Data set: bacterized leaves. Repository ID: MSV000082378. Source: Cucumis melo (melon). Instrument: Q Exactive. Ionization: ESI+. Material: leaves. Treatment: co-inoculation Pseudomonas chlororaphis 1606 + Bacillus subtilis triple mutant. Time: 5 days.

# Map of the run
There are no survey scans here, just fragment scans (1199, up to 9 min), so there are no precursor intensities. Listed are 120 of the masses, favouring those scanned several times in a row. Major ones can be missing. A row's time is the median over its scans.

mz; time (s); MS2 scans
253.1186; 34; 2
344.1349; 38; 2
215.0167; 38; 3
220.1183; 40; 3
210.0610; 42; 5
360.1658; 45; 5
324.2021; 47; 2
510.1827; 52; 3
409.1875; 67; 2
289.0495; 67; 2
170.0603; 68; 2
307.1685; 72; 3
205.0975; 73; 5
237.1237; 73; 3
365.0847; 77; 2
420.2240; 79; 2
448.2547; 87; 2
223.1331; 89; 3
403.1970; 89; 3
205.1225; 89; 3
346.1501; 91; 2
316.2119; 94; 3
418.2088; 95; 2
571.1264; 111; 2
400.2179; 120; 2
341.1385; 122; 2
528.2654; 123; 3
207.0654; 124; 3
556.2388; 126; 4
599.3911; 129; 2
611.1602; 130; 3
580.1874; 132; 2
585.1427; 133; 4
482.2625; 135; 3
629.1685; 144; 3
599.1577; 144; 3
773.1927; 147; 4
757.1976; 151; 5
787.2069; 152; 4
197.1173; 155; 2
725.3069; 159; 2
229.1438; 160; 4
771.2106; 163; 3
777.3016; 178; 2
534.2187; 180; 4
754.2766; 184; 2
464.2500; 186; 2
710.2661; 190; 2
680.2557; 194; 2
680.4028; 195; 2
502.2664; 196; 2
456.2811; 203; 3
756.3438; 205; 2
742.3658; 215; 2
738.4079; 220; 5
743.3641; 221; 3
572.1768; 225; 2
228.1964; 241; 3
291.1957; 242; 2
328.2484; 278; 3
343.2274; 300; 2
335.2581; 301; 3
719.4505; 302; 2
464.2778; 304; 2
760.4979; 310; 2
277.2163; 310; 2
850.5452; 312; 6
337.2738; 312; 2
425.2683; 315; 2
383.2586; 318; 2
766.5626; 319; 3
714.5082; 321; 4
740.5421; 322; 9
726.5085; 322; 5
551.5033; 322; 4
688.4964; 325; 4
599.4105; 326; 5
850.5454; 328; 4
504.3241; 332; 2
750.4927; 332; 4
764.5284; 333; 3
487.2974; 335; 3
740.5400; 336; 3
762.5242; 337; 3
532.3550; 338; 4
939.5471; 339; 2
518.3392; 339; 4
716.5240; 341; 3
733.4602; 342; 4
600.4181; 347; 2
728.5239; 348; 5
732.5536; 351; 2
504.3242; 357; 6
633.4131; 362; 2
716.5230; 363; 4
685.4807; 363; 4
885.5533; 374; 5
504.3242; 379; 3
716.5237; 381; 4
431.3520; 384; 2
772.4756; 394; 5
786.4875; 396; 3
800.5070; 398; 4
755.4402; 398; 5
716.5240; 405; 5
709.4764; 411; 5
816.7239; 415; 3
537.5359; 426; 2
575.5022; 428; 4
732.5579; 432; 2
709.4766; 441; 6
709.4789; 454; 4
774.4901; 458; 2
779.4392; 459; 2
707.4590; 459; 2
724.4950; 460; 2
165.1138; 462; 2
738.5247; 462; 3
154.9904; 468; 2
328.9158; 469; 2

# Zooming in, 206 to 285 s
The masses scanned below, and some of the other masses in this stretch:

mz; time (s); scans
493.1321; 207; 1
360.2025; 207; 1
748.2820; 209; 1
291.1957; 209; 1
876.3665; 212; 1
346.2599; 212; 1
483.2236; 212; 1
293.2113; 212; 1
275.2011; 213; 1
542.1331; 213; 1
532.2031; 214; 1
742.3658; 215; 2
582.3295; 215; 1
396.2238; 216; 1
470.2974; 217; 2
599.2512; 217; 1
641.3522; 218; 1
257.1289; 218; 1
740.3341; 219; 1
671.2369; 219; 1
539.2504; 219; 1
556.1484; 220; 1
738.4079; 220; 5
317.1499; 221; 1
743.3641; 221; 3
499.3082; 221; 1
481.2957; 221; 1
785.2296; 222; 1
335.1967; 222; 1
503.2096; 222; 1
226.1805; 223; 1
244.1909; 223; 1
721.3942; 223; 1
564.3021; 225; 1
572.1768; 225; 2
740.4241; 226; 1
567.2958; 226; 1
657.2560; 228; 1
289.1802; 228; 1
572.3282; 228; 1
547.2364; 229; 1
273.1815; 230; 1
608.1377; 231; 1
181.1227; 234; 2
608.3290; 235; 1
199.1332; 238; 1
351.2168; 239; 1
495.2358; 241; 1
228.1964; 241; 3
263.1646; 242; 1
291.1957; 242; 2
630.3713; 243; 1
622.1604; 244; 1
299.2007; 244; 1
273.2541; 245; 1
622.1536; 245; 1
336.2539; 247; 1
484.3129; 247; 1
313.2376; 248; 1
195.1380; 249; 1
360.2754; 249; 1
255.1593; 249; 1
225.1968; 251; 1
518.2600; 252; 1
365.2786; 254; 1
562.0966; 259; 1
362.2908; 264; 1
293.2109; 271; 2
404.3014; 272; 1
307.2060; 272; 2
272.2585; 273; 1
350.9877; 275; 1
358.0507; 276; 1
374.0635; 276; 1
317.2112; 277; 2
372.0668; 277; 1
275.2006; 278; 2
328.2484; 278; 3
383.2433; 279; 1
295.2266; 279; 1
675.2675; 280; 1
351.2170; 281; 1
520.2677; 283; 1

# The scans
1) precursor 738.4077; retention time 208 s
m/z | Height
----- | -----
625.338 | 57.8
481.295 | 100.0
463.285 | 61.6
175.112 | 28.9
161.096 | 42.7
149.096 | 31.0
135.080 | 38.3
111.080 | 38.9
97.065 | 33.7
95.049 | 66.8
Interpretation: C38H56O13, [M+NH4]+: Cucurbitacin B 2-O-beta-D-glucoside or an isomer (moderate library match). CC(=O)OC(C)(C)C=CC(=O)C(C)(O)C1C(O)CC2(C)C3CC=C4C(CC(OC5OC(CO)C(O)C(O)C5O)C(=O)C4(C)C)C3(C)C(=O)CC12C.
Peaks: 95.049 C6H7O+ | 97.065 C6H9O+ | 111.080 C7H11O+ | 135.080 C9H11O+ | 149.096 C10H13O+ | 161.096 C11H13O+ | 175.112 C12H15O+ | 481.295 C30H41O5+

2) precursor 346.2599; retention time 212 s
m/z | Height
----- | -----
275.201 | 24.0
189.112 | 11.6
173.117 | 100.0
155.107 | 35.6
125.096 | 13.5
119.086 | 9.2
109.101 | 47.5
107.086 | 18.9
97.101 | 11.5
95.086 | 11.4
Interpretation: C18H36NO5+; most likely C18H32O5 as [M+NH4]+. No structure assigned. Confidence 0.97. Class: Fatty Acyls.
Peaks: 95.086 C7H11+ | 97.101 C7H13+ | 107.086 C8H11+ | 109.101 C8H13+ | 119.086 C9H11+ | 125.096 C8H13O+ | 155.107 C9H15O2+ loss of C9H21NO3 | 173.117 C9H17O3+ loss of C9H19NO2 | 189.112 C9H17O4+ loss of C9H19NO | 275.201 C18H27O2+

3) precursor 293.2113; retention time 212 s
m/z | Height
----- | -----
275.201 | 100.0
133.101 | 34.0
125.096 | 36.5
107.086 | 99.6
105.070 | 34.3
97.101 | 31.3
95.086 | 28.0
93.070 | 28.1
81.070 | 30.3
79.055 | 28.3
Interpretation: Elutes with scan 2, and together they fit one molecule, C18H32O5, as [M+NH4]+ there and [M+H-2H2O]+ here. The ion is then C18H29O3+.
Peaks: 79.055 C6H7+ | 81.070 C6H9+ | 93.070 C7H9+ | 95.086 C7H11+ loss of C11H18O3 | 97.101 C7H13+ loss of C11H16O3 | 105.070 C8H9+ loss of C10H20O3 | 107.086 C8H11+ loss of C10H18O3 | 125.096 C8H13O+ loss of C10H16O2 | 133.101 C10H13+ loss of C8H16O3 | 275.201 C18H27O2+ loss of H2O

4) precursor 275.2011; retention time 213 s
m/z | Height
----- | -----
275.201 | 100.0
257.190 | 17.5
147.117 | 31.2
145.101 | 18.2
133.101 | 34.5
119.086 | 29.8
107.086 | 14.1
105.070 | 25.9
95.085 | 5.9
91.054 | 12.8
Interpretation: The ion is C18H27O2+. Confidence 1.00.
Peaks: 91.054 C7H7+ loss of C11H20O2 | 95.085 C7H11+ loss of C11H16O2 | 105.070 C8H9+ loss of C10H18O2 | 107.086 C8H11+ loss of C10H16O2 | 119.086 C9H11+ loss of C9H16O2 | 133.101 C10H13+ loss of C8H14O2 | 145.101 C11H13+ loss of C7H14O2 | 147.117 C11H15+ loss of C7H12O2 | 257.190 C18H25O+ loss of H2O | 275.201 C18H27O2+ (precursor)

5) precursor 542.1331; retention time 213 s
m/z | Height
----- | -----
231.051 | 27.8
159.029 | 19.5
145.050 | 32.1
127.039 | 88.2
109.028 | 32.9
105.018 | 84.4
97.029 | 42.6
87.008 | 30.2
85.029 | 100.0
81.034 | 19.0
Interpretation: By mass alone: 159.029 C6H7O5+, 145.050 C6H9O4+, 127.039 C6H7O3+, 109.028 C6H5O2+, 105.018 C3H5O4+, 97.029 C5H5O2+, 87.008 C3H3O3+, 85.029 C4H5O2+, 81.034 C5H5O+.

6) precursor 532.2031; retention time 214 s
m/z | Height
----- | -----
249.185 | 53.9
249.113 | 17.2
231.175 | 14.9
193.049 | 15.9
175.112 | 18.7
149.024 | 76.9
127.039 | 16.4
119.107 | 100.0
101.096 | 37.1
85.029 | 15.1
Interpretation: C23H34NO13+; most likely C23H30O13 as [M+NH4]+. No structure assigned. Confidence 0.86.
Peaks: 85.029 C4H5O2+ | 101.096 C6H13O+ | 119.107 C6H15O2+ | 127.039 C6H7O3+ | 149.024 C8H5O3+ | 175.112 C12H15O+ | 193.049 C10H9O4+ | 231.175 C16H23O+ | 249.113 C14H17O4+ | 249.185 C16H25O2+

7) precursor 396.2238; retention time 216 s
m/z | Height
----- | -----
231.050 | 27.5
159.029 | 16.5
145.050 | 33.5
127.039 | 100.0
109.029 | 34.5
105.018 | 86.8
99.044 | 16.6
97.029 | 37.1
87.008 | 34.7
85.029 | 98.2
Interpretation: C17H34NO9+; most likely C17H30O9 as [M+NH4]+. No structure assigned. Confidence 1.00. Class: Fatty Acyls.
Chance of each structure for C17H30O9 [M+NH4]+: CCCCCCCCOC1OC(COC(=O)CC(=O)O)C(O)C(O)C1O (in silico): 17% | other: 83%
Peaks: 85.029 C4H5O2+ | 87.008 C3H3O3+ | 97.029 C5H5O2+ | 99.044 C5H7O2+ | 105.018 C3H5O4+ | 109.029 C6H5O2+ | 127.039 C6H7O3+ | 145.050 C6H9O4+ | 159.029 C6H7O5+

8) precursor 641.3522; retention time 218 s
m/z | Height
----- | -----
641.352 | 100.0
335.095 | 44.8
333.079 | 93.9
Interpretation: C31H54NaO12+; most likely C31H54O12 as [M+Na]+. No structure assigned. Confidence 0.97.
Peaks: 333.079 C11H18NaO10+ | 335.095 C11H20NaO10+ | 641.352 C31H54NaO12+ (precursor)

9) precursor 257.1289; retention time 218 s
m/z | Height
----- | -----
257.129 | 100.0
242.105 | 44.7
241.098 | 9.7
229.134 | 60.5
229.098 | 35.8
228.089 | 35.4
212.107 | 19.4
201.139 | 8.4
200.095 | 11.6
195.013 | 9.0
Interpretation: The ion is C15H17N2O2+. Confidence 1.00.
Peaks: 200.095 C12H12N2O+• | 201.139 C13H17N2+ loss of C2O2 | 212.107 C14H14NO+ loss of CH3NO | 228.089 C13H12N2O2+• | 229.098 C13H13N2O2+ loss of C2H4 | 229.134 C14H17N2O+ loss of CO | 241.098 C14H13N2O2+ loss of CH4 | 242.105 C14H14N2O2+• | 257.129 C15H17N2O2+ (precursor)

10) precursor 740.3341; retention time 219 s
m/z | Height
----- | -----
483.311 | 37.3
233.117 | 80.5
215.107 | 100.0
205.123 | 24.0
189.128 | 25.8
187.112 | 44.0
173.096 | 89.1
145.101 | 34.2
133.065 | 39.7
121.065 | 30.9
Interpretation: C32H54NO18+ fits the precursor's mass; [M+NH4]+ of C32H50O18. Structure not assigned.
Peaks: 121.065 C8H9O+ | 133.065 C9H9O+ | 145.101 C11H13+ | 173.096 C12H13O+ | 187.112 C13H15O+ | 189.128 C13H17O+ | 205.123 C13H17O2+ | 215.107 C14H15O2+ | 233.117 C14H17O3+ | 483.311 C30H43O5+

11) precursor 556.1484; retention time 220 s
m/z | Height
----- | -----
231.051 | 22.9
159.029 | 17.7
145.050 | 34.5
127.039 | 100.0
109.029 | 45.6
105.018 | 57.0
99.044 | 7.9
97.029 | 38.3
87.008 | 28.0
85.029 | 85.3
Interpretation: By mass alone: 159.029 C6H7O5+, 145.050 C6H9O4+, 127.039 C6H7O3+, 109.029 C6H5O2+, 105.018 C3H5O4+, 99.044 C5H7O2+, 97.029 C5H5O2+, 87.008 C3H3O3+, 85.029 C4H5O2+.

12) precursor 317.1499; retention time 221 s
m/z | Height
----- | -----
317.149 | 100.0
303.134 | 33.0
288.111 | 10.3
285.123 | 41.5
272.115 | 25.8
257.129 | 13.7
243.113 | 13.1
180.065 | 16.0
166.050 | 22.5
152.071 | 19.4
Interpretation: C17H21N2O4+; most likely C17H20N2O4 as [M+H]+. No structure assigned. Confidence 0.73.
Peaks: 152.071 C8H10NO2+ loss of C9H11NO2 | 166.050 C8H8NO3+ loss of C9H13NO | 180.065 C9H10NO3+ loss of C8H11NO | 243.113 C14H15N2O2+ loss of C3H6O2 | 257.129 C15H17N2O2+ loss of C2H4O2 | 272.115 C15H16N2O3+• | 285.123 C16H17N2O3+ loss of CH4O | 288.111 C15H16N2O4+• | 303.134 C16H19N2O4+ loss of CH2 | 317.149 C17H21N2O4+ (precursor)

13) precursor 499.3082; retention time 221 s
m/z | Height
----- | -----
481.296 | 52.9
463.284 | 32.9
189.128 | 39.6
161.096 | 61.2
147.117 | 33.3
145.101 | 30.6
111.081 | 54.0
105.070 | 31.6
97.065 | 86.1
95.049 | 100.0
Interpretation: The ion is C30H43O6+. Confidence 1.00. Class: Steroids and steroid derivatives.
Peaks: 95.049 C6H7O+ | 97.065 C6H9O+ | 105.070 C8H9+ | 111.081 C7H11O+ | 145.101 C11H13+ | 147.117 C11H15+ | 161.096 C11H13O+ | 189.128 C13H17O+ | 463.284 C30H39O4+ loss of 2 H2O | 481.296 C30H41O5+ loss of H2O

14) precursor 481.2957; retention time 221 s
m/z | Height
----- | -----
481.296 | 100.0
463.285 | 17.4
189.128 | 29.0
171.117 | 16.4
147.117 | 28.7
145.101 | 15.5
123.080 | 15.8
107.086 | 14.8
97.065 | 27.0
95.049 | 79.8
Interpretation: The ion is C30H41O5+. Confidence 1.00. Class: Steroids and steroid derivatives.
Peaks: 95.049 C6H7O+ | 97.065 C6H9O+ | 107.086 C8H11+ | 123.080 C8H11O+ | 145.101 C11H13+ | 147.117 C11H15+ | 171.117 C13H15+ | 189.128 C13H17O+ | 463.285 C30H39O4+ loss of H2O | 481.296 C30H41O5+ (precursor)

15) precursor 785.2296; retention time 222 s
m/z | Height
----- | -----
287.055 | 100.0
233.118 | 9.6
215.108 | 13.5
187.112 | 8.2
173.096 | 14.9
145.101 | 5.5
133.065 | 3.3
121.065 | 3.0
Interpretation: Best ion formula, uncertain: C38H41O18+. Confidence 0.52.
Chance of each structure for C38H40O18 [M+H]+: C=C(C=CCc1ccc(O)c(O)c1)OC1C(CO)OC(OCC2OC(Oc3cc(O)c4c(=O)cc(-c5ccc(O)c(O)c5)oc4c3)C(O)C(O)C2O)C(O)C1O: 10% | COc1cc(C=CC(=O)OCC2OC(Oc3c(-c4ccc(O)cc4)oc4cc(OC5OC(C)C(O)C(O)C5O)cc(O)c4c3=O)C(O)C(O)C2O)cc(C)c1O: 4% | other: 86%
Peaks: 145.101 C11H13+ | 173.096 C12H13O+ | 187.112 C13H15O+ | 215.108 C14H15O2+ | 233.118 C14H17O3+ | 287.055 C15H11O6+

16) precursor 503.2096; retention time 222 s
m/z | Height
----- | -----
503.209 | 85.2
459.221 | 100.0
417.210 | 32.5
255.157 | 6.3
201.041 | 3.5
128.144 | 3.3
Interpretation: C21H36NaO12+; most likely C21H36O12 as [M+Na]+. No structure assigned. Confidence 0.96.
Peaks: 255.157 C12H24NaO4+ | 417.210 C18H34NaO9+ loss of C3H2O3 | 459.221 C20H36NaO10+ loss of CO2 | 503.209 C21H36NaO12+ (precursor)

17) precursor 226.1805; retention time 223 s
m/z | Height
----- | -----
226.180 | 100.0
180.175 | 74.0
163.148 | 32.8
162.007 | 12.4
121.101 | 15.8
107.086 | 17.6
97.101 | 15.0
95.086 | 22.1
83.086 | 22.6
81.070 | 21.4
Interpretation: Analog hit: Brassylic acid | O=C(O)CCCCCCCCCCCC(=O)O | [M+H-H2O]+ | delta -0.9840 | +HN -O. (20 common, 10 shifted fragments) Ion formula C13H24NO2+. The formula is firmer than the structure.
Peaks: 81.070 C6H9+ loss of C7H15NO2 | 83.086 C6H11+ loss of C7H13NO2 | 95.086 C7H11+ loss of C6H13NO2 | 97.101 C7H13+ loss of C6H11NO2 | 107.086 C8H11+ loss of C5H13NO2 | 121.101 C9H13+ loss of C4H11NO2 | 163.148 C12H19+ loss of CH5NO2 | 180.175 C12H22N+ loss of CH2O2 | 226.180 C13H24NO2+ (precursor)

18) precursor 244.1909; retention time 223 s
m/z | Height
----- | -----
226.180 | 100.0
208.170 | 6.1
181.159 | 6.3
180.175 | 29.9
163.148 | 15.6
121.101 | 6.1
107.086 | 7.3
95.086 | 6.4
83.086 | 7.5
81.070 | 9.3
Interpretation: C13H26NO3+; most likely C13H25NO3 as [M+H]+. No structure assigned. Confidence 0.99. Class: Fatty Acyls.
Chance of each structure for C13H25NO3 [M+H]+: 13-amino-13-oxotridecanoic acid, NC(=O)CCCCCCCCCCCC(=O)O (in silico): 21% | other: 79%
Peaks: 81.070 C6H9+ loss of C7H17NO3 | 83.086 C6H11+ loss of C7H15NO3 | 95.086 C7H11+ loss of C6H15NO3 | 107.086 C8H11+ | 121.101 C9H13+ | 163.148 C12H19+ | 180.175 C12H22N+ loss of CH2O2 + H2O | 181.159 C12H21O+ loss of CH5NO2 | 208.170 C13H22NO+ loss of 2 H2O | 226.180 C13H24NO2+ loss of H2O

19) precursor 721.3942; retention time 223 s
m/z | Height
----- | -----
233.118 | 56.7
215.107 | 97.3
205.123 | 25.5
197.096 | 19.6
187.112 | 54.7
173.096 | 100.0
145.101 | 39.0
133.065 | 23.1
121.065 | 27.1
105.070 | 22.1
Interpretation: Formula candidates: C42H57O10+ 0.61; C35H62O13P+ 0.12. If right, neutral C42H56O10, [M+H]+. Assuming C42H57O10+: peaks explained: 233.118 C14H17O3+, 215.107 C14H15O2+, 205.123 C13H17O2+, 197.096 C14H13O+, 187.112 C13H15O+, 173.096 C12H13O+, 145.101 C11H13+, 133.065 C9H9O+, 121.065 C8H9O+, 105.070 C8H9+.

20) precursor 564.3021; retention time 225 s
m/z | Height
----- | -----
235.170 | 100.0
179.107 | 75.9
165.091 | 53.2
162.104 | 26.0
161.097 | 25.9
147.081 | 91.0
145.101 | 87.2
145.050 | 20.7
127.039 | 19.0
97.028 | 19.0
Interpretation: C26H46NO12+; most likely C26H42O12 as [M+NH4]+. No structure assigned. Confidence 0.98.
Peaks: 97.028 C5H5O2+ | 127.039 C6H7O3+ | 145.050 C6H9O4+ | 145.101 C11H13+ | 147.081 C10H11O+ | 161.097 C11H13O+ | 162.104 C11H14O+• | 165.091 C10H13O2+ | 179.107 C11H15O2+ | 235.170 C15H23O2+

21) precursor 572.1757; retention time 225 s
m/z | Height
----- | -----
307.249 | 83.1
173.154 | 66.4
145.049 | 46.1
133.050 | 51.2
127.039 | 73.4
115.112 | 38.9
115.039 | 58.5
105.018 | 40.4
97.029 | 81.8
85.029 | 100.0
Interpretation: Best ion formula, uncertain: C28H30NO12+. Confidence 0.56.
Chance of each structure for C28H26O12 [M+NH4]+: COc1cc2c3c(ccc(-c4ccccc4)c3c1OC1OC(COC(=O)CC(=O)O)C(O)C(O)C1O)C(=O)OC2: 28% | other: 72%
Peaks: 85.029 C4H5O2+ | 97.029 C5H5O2+ | 105.018 C3H5O4+ | 115.039 C5H7O3+ | 115.112 C7H15O+ | 127.039 C6H7O3+ | 133.050 C5H9O4+ | 145.049 C6H9O4+ | 173.154 C10H21O2+

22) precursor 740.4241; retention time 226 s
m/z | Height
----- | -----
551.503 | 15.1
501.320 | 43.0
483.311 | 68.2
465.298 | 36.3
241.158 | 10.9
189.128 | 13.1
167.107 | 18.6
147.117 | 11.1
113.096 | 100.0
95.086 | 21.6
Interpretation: C38H62NO13+; most likely C38H58O13 as [M+NH4]+. No structure assigned. Confidence 0.98. Class: Steroids and steroid derivatives.
Chance of each structure for C38H58O13 [M+NH4]+: Arvenin II, CC(=O)OC(C)(C)CCC(=O)C(C)(O)C1C(O)CC2(C)C3CC=C4C(CC(OC5OC(CO)C(O)C(O)C5O)C(=O)C4(C)C)C3(C)C(=O)CC12C: 26% | other: 74%
Peaks: 95.086 C7H11+ | 113.096 C7H13O+ | 147.117 C11H15+ | 167.107 C10H15O2+ | 189.128 C13H17O+ | 241.158 C17H21O+ | 483.311 C30H43O5+ | 501.320 C30H45O6+

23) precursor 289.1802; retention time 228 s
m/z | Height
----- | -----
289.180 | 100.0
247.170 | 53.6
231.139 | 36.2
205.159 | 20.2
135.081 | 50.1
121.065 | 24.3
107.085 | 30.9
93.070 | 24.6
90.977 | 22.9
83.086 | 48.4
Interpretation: The ion is C18H25O3+. Confidence 1.00.
Peaks: 83.086 C6H11+ | 93.070 C7H9+ loss of C11H16O3 | 107.085 C8H11+ loss of C10H14O3 | 121.065 C8H9O+ loss of C10H16O2 | 135.081 C9H11O+ loss of C9H14O2 | 205.159 C14H21O+ loss of C4H4O2 | 231.139 C15H19O2+ loss of C3H6O | 247.170 C16H23O2+ loss of C2H2O | 289.180 C18H25O3+ (precursor)

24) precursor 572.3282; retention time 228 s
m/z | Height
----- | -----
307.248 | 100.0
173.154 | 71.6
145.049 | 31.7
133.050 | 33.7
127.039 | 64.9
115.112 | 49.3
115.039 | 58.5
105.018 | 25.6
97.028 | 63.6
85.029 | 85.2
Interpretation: C25H50NO13+; most likely C25H46O13 as [M+NH4]+. No structure assigned. Confidence 0.95.
Peaks: 85.029 C4H5O2+ | 97.028 C5H5O2+ | 105.018 C3H5O4+ | 115.039 C5H7O3+ | 115.112 C7H15O+ | 127.039 C6H7O3+ | 133.050 C5H9O4+ | 145.049 C6H9O4+ | 173.154 C10H21O2+ | 307.248 C16H35O5+

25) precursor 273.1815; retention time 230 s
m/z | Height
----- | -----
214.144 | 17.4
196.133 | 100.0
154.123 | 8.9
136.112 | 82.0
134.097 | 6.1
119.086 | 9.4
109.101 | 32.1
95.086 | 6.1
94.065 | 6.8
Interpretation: C13H25N2O4+; most likely C13H21NO4 as [M+NH4]+. No structure assigned. Confidence 0.97.
Peaks: 94.065 C6H8N+ loss of C7H17NO4 | 95.086 C7H11+ loss of C6H14N2O4 | 109.101 C8H13+ loss of C5H12N2O4 | 119.086 C9H11+ | 134.097 C9H12N+ | 136.112 C9H14N+ loss of C4H11NO4 | 154.123 C9H16NO+ loss of C4H9NO3 | 196.133 C11H18NO2+ loss of C2H7NO2 | 214.144 C11H20NO3+ loss of C2H5NO

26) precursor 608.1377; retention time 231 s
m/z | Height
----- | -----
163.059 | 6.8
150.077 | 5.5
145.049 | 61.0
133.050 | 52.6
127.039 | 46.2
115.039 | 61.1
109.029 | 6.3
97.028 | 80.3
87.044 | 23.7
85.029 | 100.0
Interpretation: By mass alone: 150.077 C5H12NO4+, 133.050 C5H9O4+, 127.039 C6H7O3+, 115.039 C5H7O3+, 109.029 C6H5O2+, 97.028 C5H5O2+, 87.044 C4H7O2+, 85.029 C4H5O2+. Formula candidates: C28H27NNaO13+ 0.34.

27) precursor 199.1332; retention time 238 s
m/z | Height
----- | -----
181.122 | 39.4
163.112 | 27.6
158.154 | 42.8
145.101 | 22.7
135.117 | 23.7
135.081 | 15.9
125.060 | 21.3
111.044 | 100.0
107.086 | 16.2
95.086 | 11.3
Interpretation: C11H19O3+; most likely C11H18O3 as [M+H]+. No structure assigned. Confidence 0.96.
Peaks: 95.086 C7H11+ loss of C4H8O3 | 107.086 C8H11+ loss of C3H8O3 | 111.044 C6H7O2+ loss of C5H12O | 125.060 C7H9O2+ loss of C4H10O | 135.081 C9H11O+ | 135.117 C10H15+ loss of CH2O2 + H2O | 145.101 C11H13+ loss of 3 H2O | 163.112 C11H15O+ loss of 2 H2O | 181.122 C11H17O2+ loss of H2O

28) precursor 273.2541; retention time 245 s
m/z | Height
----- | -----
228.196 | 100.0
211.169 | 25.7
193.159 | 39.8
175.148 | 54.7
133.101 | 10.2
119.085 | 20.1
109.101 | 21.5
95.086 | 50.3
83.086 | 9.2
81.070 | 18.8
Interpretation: Neutral losses: C2H7N to 228.196. By mass alone: 109.101 C8H13+, 95.086 C7H11+, 83.086 C6H11+, 81.070 C6H9+. Formula candidates: C15H33N2O2+ 0.34.

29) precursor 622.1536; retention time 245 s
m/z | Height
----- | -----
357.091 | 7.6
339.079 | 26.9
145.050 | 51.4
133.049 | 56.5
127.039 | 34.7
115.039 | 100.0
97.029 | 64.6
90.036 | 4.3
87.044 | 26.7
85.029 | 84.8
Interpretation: By mass alone: 127.039 C6H7O3+, 115.039 C5H7O3+, 97.029 C5H5O2+, 87.044 C4H7O2+, 85.029 C4H5O2+. Formula candidates: C24H33NO16P+ 0.30; C29H29NNaO13+ 0.26.

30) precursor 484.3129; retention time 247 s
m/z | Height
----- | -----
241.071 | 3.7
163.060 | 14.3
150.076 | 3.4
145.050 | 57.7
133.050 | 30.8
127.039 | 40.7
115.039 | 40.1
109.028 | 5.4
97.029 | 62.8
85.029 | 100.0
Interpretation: By mass alone: 163.060 C6H11O5+, 145.050 C6H9O4+, 133.050 C5H9O4+, 127.039 C6H7O3+, 115.039 C5H7O3+, 109.028 C6H5O2+, 97.029 C5H5O2+, 85.029 C4H5O2+.

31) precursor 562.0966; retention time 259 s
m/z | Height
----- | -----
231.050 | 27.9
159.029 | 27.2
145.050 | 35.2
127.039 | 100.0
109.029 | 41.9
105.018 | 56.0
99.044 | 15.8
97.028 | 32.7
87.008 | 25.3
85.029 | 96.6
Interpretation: By mass alone: 145.050 C6H9O4+, 127.039 C6H7O3+, 109.029 C6H5O2+, 105.018 C3H5O4+, 99.044 C5H7O2+, 97.028 C5H5O2+, 87.008 C3H3O3+, 85.029 C4H5O2+. Formula candidates: C26H21NNaO12+ 0.32; C21H25NO15P+ 0.29; C28H20NO12+ 0.10.

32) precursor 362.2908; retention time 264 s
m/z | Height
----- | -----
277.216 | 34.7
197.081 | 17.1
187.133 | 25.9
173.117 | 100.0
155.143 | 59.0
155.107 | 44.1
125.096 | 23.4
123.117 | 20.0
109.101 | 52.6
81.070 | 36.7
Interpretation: Probably FA 19:1;O3, C19H36O5, as [M+NH4]+. Confidence 0.78.
Peaks: 81.070 C6H9+ | 109.101 C8H13+ | 123.117 C9H15+ | 125.096 C8H13O+ | 155.107 C9H15O2+ | 155.143 C10H19O+ | 173.117 C9H17O3+ loss of C10H23NO2 | 187.133 C10H19O3+ loss of C9H21NO2 | 277.216 C18H29O2+

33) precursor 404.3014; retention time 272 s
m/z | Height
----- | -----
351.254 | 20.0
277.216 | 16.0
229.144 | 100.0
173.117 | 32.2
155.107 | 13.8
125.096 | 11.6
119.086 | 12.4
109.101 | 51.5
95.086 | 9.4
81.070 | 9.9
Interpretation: C21H42NO6+; most likely C21H38O6 as [M+NH4]+. No structure assigned. Confidence 0.93.
Peaks: 81.070 C6H9+ | 95.086 C7H11+ | 109.101 C8H13+ | 119.086 C9H11+ | 125.096 C8H13O+ | 155.107 C9H15O2+ | 173.117 C9H17O3+ | 229.144 C12H21O4+ loss of C9H21NO2 | 277.216 C18H29O2+ | 351.254 C21H35O4+ loss of 2 H2O + NH3

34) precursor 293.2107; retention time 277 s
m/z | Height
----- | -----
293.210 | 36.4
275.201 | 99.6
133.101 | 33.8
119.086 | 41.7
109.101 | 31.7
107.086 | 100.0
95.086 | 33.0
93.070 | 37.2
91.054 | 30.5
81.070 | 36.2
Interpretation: The ion is C18H29O3+. Confidence 1.00.
Peaks: 81.070 C6H9+ | 91.054 C7H7+ | 93.070 C7H9+ | 95.086 C7H11+ loss of C11H18O3 | 107.086 C8H11+ loss of C10H18O3 | 109.101 C8H13+ loss of C10H16O3 | 119.086 C9H11+ loss of C9H18O3 | 133.101 C10H13+ loss of C8H16O3 | 275.201 C18H27O2+ loss of H2O | 293.210 C18H29O3+ (precursor)

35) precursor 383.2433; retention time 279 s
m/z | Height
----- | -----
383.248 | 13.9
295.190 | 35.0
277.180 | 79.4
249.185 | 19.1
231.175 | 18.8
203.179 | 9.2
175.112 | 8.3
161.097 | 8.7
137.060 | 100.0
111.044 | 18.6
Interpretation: C21H35O6+; most likely C21H34O6 as [M+H]+. No structure assigned. Confidence 0.80.
Peaks: 111.044 C6H7O2+ | 137.060 C8H9O2+ | 161.097 C11H13O+ | 175.112 C12H15O+ | 203.179 C15H23+ loss of C6H12O6 | 231.175 C16H23O+ loss of C5H12O5 | 249.185 C16H25O2+ loss of C5H10O4 | 277.180 C17H25O3+ loss of C4H10O3 | 295.190 C17H27O4+ loss of C4H8O2

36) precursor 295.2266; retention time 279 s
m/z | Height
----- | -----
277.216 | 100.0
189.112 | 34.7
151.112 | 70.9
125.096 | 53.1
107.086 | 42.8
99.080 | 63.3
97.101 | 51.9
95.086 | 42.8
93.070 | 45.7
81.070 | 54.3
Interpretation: The ion is C18H31O3+. Confidence 1.00.
Peaks: 81.070 C6H9+ | 93.070 C7H9+ | 95.086 C7H11+ | 97.101 C7H13+ loss of C11H18O3 | 99.080 C6H11O+ loss of C12H20O2 | 107.086 C8H11+ loss of C10H20O3 | 125.096 C8H13O+ loss of C10H18O2 | 151.112 C10H15O+ loss of C8H16O2 | 277.216 C18H29O2+ loss of H2O

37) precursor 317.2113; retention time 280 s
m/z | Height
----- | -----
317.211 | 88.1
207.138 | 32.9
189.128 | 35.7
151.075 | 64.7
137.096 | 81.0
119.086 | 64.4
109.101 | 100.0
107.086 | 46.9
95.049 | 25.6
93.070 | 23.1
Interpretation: The ion is C20H29O3+. Confidence 1.00.
Peaks: 93.070 C7H9+ | 95.049 C6H7O+ | 107.086 C8H11+ | 109.101 C8H13+ | 119.086 C9H11+ loss of C11H18O3 | 137.096 C9H13O+ loss of C11H16O2 | 151.075 C9H11O2+ loss of C11H18O | 189.128 C13H17O+ loss of C7H12O2 | 207.138 C13H19O2+ loss of C7H10O | 317.211 C20H29O3+ (precursor)

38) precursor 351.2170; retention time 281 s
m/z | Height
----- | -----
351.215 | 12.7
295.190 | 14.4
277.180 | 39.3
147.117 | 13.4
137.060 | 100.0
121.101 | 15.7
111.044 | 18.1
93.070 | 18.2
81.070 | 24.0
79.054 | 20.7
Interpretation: The ion is C20H31O5+. Confidence 0.99.
Peaks: 79.054 C6H7+ | 81.070 C6H9+ | 93.070 C7H9+ | 111.044 C6H7O2+ | 121.101 C9H13+ | 137.060 C8H9O2+ | 147.117 C11H15+ | 277.180 C17H25O3+ loss of C3H6O2 | 295.190 C17H27O4+ loss of C3H4O | 351.215 C20H31O5+ (precursor)

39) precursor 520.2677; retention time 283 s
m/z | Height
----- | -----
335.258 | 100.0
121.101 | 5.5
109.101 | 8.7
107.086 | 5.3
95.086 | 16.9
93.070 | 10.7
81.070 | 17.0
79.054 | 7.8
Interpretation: The ion is C24H43NO9P+. Confidence 0.99. Class: Glycerophospholipids.
Peaks: 79.054 C6H7+ | 81.070 C6H9+ | 93.070 C7H9+ | 95.086 C7H11+ | 107.086 C8H11+ | 109.101 C8H13+ | 121.101 C9H13+ | 335.258 C21H35O3+ loss of C3H8NO6P

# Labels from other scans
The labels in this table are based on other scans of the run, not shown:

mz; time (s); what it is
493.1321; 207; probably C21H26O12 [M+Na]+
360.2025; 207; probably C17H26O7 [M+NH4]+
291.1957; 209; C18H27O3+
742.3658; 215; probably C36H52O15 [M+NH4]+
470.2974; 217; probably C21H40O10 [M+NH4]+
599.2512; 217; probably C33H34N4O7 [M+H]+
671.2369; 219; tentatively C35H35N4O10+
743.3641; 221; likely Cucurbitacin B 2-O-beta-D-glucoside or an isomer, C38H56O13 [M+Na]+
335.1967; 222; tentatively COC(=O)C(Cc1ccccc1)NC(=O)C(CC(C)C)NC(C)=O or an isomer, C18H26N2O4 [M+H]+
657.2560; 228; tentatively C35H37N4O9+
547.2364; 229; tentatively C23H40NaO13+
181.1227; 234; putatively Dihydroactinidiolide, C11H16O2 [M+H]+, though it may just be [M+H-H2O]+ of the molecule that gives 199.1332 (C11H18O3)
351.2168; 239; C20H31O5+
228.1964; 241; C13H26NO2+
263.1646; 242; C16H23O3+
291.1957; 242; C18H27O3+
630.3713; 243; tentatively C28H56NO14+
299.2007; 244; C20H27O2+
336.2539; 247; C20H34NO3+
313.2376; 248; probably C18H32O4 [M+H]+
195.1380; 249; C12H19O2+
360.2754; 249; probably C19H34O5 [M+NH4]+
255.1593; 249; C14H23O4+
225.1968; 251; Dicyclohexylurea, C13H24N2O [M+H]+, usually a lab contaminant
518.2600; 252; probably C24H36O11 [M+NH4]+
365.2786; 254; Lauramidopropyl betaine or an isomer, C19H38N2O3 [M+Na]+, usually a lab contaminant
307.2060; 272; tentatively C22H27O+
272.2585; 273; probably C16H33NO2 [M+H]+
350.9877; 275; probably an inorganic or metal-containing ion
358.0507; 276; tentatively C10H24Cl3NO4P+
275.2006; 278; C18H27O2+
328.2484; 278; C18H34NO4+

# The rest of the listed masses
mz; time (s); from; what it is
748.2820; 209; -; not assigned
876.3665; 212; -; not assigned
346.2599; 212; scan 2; probably C18H32O5 [M+NH4]+
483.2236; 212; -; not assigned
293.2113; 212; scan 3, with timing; probably [M+H-2H2O]+ of the molecule that gives 346.2599 (C18H32O5)
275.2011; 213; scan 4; C18H27O2+
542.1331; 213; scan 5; not assigned
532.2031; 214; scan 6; probably C23H30O13 [M+NH4]+
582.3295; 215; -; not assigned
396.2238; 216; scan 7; probably C17H30O9 [M+NH4]+
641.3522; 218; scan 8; probably C31H54O12 [M+Na]+
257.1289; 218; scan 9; C15H17N2O2+
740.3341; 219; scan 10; probably C32H50O18 [M+NH4]+
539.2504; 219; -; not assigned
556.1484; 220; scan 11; not assigned
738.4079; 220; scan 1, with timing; probably [M+NH4]+ of the molecule that gives 743.3641 (likely Cucurbitacin B 2-O-beta-D-glucoside or an isomer)
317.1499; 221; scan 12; probably C17H20N2O4 [M+H]+
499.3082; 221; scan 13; C30H43O6+
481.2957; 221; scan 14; C30H41O5+
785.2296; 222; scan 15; tentatively C38H41O18+
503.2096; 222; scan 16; probably C21H36O12 [M+Na]+
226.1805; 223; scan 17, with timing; probably [M+H-H2O]+ of the molecule that gives 244.1909 (C13H25NO3)
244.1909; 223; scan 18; probably C13H25NO3 [M+H]+
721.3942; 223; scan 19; not assigned
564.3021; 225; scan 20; probably C26H42O12 [M+NH4]+
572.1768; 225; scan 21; tentatively C28H30NO12+
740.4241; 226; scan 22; probably C38H58O13 [M+NH4]+
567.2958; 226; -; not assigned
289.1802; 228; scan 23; C18H25O3+
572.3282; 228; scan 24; probably C25H46O13 [M+NH4]+
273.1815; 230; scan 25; probably C13H21NO4 [M+NH4]+
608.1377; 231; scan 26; not assigned
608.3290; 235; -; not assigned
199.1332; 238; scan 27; probably C11H18O3 [M+H]+
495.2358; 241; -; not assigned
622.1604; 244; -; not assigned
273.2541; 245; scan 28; not assigned
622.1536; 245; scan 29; not assigned
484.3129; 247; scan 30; not assigned
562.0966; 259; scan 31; not assigned
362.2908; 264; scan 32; likely FA 19:1;O3, C19H36O5 [M+NH4]+
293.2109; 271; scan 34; C18H29O3+
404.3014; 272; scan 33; probably C21H38O6 [M+NH4]+
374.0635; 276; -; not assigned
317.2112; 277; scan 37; C20H29O3+
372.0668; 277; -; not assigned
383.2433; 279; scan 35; probably C21H34O6 [M+H]+
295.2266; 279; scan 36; C18H31O3+
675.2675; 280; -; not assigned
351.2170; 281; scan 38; C20H31O5+
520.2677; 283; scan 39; C24H43NO9P+

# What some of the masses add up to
- At 212 s, 2 masses probably come from one molecule, C18H32O5: 346.2599 [M+NH4]+ and 293.2113 [M+H-2H2O]+.
- At 221 s, 2 masses probably come from one molecule, likely Cucurbitacin B 2-O-beta-D-glucoside or an isomer (C38H56O13): 743.3641 [M+Na]+ and 738.4079 [M+NH4]+.
- At 223 s, 2 masses probably come from one molecule, C13H25NO3: 244.1909 [M+H]+ and 226.1805 [M+H-H2O]+.